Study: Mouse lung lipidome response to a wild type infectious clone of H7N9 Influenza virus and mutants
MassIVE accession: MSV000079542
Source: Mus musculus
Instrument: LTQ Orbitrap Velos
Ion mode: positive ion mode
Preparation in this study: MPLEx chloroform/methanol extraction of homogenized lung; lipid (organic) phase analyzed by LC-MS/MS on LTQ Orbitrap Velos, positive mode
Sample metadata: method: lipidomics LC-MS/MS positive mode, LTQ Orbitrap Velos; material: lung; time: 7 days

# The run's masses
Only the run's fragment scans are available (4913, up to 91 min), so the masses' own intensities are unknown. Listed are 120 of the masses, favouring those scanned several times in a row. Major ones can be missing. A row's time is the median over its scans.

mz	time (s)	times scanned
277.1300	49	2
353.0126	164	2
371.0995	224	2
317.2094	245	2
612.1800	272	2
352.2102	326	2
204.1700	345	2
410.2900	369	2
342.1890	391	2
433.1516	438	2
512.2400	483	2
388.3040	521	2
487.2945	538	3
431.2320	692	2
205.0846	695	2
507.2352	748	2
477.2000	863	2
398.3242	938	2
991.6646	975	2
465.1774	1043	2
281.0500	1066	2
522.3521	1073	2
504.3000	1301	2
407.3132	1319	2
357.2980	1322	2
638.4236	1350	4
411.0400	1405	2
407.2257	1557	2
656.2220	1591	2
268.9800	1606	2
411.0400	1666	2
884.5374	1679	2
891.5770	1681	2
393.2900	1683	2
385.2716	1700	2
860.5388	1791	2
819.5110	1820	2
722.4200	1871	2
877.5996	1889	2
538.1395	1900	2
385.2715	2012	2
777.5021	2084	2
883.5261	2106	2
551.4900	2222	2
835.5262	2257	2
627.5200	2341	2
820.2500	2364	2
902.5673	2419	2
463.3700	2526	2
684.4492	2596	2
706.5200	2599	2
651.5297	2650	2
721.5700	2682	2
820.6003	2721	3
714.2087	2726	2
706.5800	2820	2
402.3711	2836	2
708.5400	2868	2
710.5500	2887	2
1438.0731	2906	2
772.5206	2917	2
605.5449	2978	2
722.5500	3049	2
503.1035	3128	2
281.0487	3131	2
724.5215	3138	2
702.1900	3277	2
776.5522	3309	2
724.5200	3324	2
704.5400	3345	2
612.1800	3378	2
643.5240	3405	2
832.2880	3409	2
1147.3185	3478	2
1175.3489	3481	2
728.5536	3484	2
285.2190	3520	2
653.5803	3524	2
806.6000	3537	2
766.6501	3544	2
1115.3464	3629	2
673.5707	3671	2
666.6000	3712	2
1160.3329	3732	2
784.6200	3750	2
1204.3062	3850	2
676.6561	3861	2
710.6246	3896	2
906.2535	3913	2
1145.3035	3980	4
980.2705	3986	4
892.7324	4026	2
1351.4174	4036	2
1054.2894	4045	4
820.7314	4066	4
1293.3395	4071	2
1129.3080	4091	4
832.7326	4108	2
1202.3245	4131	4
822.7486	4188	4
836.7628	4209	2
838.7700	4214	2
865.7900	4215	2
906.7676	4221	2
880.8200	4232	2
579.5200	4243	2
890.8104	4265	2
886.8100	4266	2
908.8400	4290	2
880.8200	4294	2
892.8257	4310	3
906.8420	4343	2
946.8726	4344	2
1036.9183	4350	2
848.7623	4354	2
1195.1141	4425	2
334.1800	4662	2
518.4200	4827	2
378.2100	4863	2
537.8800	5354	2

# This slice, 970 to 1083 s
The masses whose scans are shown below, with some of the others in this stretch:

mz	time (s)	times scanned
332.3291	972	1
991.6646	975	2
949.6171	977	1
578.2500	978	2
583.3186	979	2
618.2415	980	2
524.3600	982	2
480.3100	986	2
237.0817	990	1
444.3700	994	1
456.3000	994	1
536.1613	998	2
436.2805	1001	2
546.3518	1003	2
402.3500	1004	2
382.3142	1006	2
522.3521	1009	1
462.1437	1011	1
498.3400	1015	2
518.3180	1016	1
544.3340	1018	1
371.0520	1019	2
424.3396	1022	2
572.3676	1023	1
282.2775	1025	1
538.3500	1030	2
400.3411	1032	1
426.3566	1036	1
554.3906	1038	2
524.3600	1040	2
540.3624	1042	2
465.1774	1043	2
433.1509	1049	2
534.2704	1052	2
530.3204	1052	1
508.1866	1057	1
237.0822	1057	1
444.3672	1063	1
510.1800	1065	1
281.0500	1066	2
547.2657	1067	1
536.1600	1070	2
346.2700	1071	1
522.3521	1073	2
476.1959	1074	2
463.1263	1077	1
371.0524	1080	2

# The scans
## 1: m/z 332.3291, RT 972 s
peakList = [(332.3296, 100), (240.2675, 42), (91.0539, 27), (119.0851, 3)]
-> [M]+ of C23H42N: Benzyl-dimethyl-tetradecylammonium, CCCCCCCCCCCCCC[N+](C)(C)Cc1ccccc1, or an isomer much like it. Confidence 0.97. Likely class: Benzene and substituted derivatives.
Structure candidates for C23H42N [M]+, most likely first: 49% Benzyl-dimethyl-tetradecylammonium, CCCCCCCCCCCCCC[N+](C)(C)Cc1ccccc1; 51% none of these
Peak assignments: 91.0539: C7H7+; 119.0851: C9H11+; 240.2675: C16H34N+ loss of C7H8; 332.3296: C23H42N+ precursor

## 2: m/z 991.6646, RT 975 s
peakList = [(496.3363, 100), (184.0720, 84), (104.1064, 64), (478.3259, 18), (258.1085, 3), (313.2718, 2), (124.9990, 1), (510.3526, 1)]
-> Ion formula C48H101N2O14P2+; adduct and structure open. Confidence 0.99. Likely class: Glycerophospholipids.
Peak assignments: 104.1064: C5H14NO+; 184.0720: C5H15NO4P+; 478.3259: C24H49NO6P+; 496.3363: C24H51NO7P+

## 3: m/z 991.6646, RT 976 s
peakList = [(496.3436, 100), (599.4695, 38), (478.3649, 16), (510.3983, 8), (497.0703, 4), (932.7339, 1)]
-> Ion formula C48H101N2O14P2+; adduct and structure open. A better scan would help confirm this. Confidence 0.97.
Peak assignments: 599.4695: C30H68N2O7P+

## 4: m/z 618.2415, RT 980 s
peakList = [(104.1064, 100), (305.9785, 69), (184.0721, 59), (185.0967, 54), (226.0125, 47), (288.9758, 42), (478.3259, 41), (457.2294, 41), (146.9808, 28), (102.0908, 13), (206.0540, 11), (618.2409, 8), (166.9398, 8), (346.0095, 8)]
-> Fragments with one fitting formula: 104.1064 C5H14NO+, 102.0908 C5H12NO+. Possible markers: 104.1064 (choline). Formula: undetermined. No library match.

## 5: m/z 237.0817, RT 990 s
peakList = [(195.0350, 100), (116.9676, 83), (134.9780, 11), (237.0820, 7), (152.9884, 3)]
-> Likely inorganic or metal-containing ion. Confidence 0.93.

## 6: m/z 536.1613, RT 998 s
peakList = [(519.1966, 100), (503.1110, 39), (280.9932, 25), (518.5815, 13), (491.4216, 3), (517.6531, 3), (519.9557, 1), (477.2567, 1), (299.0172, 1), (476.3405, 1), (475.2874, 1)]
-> Likely siloxane background ion. A better scan would help confirm this. Confidence 0.93.

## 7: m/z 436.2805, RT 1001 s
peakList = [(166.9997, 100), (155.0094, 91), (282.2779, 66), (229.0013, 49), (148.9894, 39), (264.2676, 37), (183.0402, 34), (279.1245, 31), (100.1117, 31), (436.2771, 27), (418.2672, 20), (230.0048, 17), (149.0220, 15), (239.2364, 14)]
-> Fragments with one fitting formula: 100.1117 C6H14N+. Formula: undetermined. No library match.

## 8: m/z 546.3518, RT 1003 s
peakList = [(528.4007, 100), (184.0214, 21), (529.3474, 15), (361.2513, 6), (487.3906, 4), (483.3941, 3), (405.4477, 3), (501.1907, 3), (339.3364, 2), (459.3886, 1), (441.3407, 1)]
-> Ion formula C28H53NO7P+; adduct and structure open. A better scan would help confirm this. Much of the strong signal is not assigned to this ion.

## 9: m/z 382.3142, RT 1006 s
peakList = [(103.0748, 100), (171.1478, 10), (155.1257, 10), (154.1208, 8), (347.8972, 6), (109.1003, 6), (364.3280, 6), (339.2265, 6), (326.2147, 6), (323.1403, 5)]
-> Fragments with one fitting formula: 109.1003 C8H13+, 103.0748 C5H11O2+. Formula: undetermined. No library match.

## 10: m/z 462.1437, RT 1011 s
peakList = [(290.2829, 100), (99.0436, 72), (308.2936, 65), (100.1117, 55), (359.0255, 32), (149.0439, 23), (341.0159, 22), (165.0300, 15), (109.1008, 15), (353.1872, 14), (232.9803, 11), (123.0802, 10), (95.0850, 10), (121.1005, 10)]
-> Fragments with one fitting formula: 123.0802 C8H11O+, 121.1005 C9H13+, 109.1008 C8H13+, 100.1117 C6H14N+, 99.0436 C5H7O2+, 95.0850 C7H11+. Formula: undetermined. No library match.

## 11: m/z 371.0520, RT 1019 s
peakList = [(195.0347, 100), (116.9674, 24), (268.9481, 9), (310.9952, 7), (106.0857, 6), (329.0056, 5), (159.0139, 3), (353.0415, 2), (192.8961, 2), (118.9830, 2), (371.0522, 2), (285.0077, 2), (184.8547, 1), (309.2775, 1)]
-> Likely metal adduct ion. Confidence 0.78.

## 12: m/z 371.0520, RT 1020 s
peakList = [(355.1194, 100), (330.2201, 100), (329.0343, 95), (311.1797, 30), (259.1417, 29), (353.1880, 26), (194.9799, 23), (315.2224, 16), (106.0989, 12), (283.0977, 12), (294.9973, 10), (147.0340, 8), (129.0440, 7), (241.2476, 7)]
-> Likely metal adduct ion. A better scan would help confirm this. Confidence 0.76.

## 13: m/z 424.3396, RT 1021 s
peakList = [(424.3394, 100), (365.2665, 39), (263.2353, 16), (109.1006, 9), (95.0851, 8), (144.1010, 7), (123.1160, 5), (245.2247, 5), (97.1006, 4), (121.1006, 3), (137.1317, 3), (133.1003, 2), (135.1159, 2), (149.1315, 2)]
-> Ion formula probably C25H46NO4+. Confidence 0.69. Likely class: Fatty Acyls.
Peak assignments: 95.0851: C7H11+; 97.1006: C7H13+; 109.1006: C8H13+; 121.1006: C9H13+; 123.1160: C9H15+; 133.1003: C10H13+; 135.1159: C10H15+; 137.1317: C10H17+; 144.1010: C7H14NO2+; 149.1315: C11H17+; 245.2247: C18H29+; 263.2353: C18H31O+; 365.2665: C22H37O4+ loss of C3H9N; 424.3394: C25H46NO4+ precursor

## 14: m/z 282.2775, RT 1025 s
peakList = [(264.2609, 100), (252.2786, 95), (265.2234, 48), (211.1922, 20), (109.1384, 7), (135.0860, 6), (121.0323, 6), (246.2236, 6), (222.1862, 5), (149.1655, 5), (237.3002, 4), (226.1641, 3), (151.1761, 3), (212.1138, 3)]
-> Ion C18H36NO+, likely [M+H]+ of C18H35NO; structure open. Much of the strong signal is not assigned to this ion.

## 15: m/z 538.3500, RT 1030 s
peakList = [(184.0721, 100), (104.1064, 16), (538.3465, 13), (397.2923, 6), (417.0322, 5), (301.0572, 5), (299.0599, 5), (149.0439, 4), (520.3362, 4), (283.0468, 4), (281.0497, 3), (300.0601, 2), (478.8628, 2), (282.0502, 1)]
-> Likely the lipid LPC 18:1;O (C26H52NO8P, [M+H]+). Confidence 0.89.
Peak assignments: 104.1064: C5H14NO+; 149.0439: C5H9O5+; 184.0721: C5H15NO4P+; 397.2923: C23H41O5+; 520.3362: C26H51NO7P+ loss of H2O; 538.3465: C26H53NO8P+ precursor

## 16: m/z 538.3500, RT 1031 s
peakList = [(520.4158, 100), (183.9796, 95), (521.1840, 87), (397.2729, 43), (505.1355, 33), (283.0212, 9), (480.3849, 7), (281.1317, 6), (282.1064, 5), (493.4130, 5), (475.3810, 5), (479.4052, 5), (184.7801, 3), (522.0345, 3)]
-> Ion formula C26H53NO8P+; adduct and structure open. A better scan would help confirm this. Much of the strong signal is not assigned to this ion.

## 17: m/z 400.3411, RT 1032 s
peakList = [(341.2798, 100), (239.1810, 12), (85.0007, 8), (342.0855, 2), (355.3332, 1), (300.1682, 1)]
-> Ion formula probably C23H46NO4+. A better scan would help confirm this. Much of the strong signal is not assigned to this ion.

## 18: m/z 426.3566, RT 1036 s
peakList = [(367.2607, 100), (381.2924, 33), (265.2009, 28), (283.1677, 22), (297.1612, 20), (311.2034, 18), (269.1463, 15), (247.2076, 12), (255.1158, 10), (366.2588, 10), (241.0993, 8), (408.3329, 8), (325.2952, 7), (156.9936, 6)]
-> Ion formula probably C25H48NO4+. A better scan would help confirm this. Much of the strong signal is not assigned to this ion.

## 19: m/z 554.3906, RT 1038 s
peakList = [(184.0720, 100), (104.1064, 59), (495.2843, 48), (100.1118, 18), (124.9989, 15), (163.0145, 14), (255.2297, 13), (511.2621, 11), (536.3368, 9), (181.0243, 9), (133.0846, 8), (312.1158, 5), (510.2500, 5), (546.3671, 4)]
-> Fragments with one fitting formula: 104.1064 C5H14NO+, 100.1118 C6H14N+. Possible markers: 104.1064 (choline). Formula: undetermined. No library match.

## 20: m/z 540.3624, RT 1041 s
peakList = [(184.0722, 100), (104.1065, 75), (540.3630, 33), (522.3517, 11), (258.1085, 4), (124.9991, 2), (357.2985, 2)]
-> Ion C26H55NO8P+, likely [M+H]+ of C26H54NO8P; structure open. Confidence 0.91. Likely class: Glycerophospholipids.
Peak assignments: 104.1065: C5H14NO+; 184.0722: C5H15NO4P+; 258.1085: C8H21NO6P+; 522.3517: C26H53NO7P+ loss of H2O; 540.3630: C26H55NO8P+ precursor

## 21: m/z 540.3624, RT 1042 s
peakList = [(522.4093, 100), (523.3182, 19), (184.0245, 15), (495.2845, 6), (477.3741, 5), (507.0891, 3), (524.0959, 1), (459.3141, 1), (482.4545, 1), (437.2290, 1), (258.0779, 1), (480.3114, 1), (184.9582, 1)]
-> Ion formula probably C26H55NO8P+. Much of the strong signal is not assigned to this ion.

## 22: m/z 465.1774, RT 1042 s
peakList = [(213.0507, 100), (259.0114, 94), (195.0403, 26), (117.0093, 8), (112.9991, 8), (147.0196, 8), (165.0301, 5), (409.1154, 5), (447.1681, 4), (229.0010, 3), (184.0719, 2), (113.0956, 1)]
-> Ranked ion formulas (unconfirmed): C20H35O8P2+ 0.61. If right, neutral C20H34O8P2, [M+H]+. Assuming C20H35O8P2+: fragments: 447.1681 C20H33O7P2+, 409.1154 C16H27O8P2+, 259.0114 C6H13O7P2+, 195.0403 C6H12O5P+, 165.0301 C5H10O4P+, 147.0196 C5H8O3P+, 112.9991 CH6O4P+. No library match.

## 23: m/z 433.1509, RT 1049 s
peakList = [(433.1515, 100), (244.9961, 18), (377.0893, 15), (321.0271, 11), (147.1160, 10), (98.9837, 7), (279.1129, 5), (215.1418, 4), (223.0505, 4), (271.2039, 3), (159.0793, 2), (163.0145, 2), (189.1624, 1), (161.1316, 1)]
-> Precursor loses C4H8 to 377.0893. Fragments with one fitting formula: 161.1316 C12H17+, 147.1160 C11H15+. Ranked ion formulas (unconfirmed): C24H27NaO4P+ 0.14. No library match.

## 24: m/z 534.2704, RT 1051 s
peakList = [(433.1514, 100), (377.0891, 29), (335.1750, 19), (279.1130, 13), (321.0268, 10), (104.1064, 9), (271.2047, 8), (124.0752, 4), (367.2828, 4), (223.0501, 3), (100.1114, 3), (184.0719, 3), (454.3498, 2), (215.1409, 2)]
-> Fragments with one fitting formula: 104.1064 C5H14NO+. Ranked ion formulas (unconfirmed): C25H44NO9S+ 0.11. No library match.

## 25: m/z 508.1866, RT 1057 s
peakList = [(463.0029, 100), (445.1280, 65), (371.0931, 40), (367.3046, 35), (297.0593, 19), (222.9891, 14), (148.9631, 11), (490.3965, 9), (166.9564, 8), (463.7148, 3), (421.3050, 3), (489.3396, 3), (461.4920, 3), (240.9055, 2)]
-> Likely siloxane background ion. A better scan would help confirm this. Confidence 0.90.

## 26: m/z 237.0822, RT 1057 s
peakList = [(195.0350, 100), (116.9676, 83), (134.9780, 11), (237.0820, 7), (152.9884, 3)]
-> Likely inorganic or metal-containing ion. Confidence 0.93.

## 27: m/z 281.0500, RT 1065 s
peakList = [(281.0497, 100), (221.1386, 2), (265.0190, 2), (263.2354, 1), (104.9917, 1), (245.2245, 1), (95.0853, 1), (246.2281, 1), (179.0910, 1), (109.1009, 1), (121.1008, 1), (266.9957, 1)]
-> Formula: undetermined. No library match.

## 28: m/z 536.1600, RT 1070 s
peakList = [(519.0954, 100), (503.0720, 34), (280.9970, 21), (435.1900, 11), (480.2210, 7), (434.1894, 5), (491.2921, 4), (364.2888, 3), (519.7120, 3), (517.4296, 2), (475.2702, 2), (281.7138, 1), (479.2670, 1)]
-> Likely siloxane background ion. A better scan would help confirm this. Confidence 0.93.

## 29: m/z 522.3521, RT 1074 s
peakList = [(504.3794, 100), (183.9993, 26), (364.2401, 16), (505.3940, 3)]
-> Ion formula probably C26H53NO7P+. A better scan would help confirm this. Much of the strong signal is not assigned to this ion.

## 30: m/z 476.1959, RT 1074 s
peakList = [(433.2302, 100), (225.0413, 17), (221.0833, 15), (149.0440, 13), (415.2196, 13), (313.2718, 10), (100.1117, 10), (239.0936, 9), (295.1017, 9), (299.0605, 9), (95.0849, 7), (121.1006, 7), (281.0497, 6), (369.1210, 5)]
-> Fragments with one fitting formula: 121.1006 C9H13+, 100.1117 C6H14N+, 95.0849 C7H11+. Formula: undetermined. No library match.

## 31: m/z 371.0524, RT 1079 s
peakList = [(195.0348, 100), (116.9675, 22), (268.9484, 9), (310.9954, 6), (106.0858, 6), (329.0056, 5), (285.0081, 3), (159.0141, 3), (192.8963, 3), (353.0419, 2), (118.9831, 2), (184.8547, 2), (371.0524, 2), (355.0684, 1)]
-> Likely metal adduct ion. Confidence 0.78.

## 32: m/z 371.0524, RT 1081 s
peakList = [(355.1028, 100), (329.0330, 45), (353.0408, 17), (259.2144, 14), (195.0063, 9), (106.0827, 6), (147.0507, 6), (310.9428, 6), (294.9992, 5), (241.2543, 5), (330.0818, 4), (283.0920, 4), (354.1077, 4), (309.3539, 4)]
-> Likely metal adduct ion. A better scan would help confirm this. Confidence 0.76.

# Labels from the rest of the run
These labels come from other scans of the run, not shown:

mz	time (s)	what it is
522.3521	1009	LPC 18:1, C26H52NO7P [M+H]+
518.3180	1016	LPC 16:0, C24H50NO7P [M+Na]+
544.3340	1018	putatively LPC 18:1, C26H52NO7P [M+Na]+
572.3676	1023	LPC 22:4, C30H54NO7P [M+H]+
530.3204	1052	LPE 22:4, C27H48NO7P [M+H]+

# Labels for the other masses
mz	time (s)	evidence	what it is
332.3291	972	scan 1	Benzyl-dimethyl-tetradecylammonium or an isomer, C23H42N [M]+, usually a lab contaminant
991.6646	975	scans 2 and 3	C48H101N2O14P2+
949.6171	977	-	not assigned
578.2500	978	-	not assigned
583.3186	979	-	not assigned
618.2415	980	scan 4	not assigned
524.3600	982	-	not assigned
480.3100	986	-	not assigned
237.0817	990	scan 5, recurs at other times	probably an inorganic or metal-containing ion (perhaps background, or a peak's tail)
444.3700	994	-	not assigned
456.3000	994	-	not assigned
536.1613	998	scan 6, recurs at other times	probably a siloxane background ion (perhaps background, or a peak's tail)
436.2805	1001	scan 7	not assigned
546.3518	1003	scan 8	probably C28H53NO7P+ (the spectrum may be mixed)
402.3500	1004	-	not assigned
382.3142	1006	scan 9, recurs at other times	not assigned (perhaps background, or a peak's tail)
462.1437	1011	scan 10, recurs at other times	not assigned (perhaps background, or a peak's tail)
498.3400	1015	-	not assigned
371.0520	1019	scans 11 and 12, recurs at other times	probably a metal adduct ion (perhaps background, or a peak's tail)
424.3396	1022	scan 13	tentatively C25H46NO4+
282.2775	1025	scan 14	probably C18H35NO [M+H]+ (the spectrum may be mixed)
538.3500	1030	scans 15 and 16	likely LPC 18:1;O, C26H52NO8P [M+H]+
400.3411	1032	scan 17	tentatively C23H46NO4+ (the spectrum may be mixed)
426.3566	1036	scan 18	tentatively C25H48NO4+ (the spectrum may be mixed)
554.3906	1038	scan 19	not assigned
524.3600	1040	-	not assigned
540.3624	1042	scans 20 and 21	probably C26H54NO8P [M+H]+
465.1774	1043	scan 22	not assigned
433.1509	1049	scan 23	not assigned
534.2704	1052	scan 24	not assigned
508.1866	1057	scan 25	probably a siloxane background ion
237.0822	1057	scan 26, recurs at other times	probably an inorganic or metal-containing ion (perhaps background, or a peak's tail)
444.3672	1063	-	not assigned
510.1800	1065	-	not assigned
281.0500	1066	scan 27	not assigned
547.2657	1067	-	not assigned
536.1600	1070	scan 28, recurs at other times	probably a siloxane background ion (perhaps background, or a peak's tail)
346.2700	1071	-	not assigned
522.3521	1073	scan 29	tentatively C26H53NO7P+ (the spectrum may be mixed)
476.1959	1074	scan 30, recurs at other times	not assigned (perhaps background, or a peak's tail)
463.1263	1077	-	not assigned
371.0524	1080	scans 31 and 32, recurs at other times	probably a metal adduct ion (perhaps background, or a peak's tail)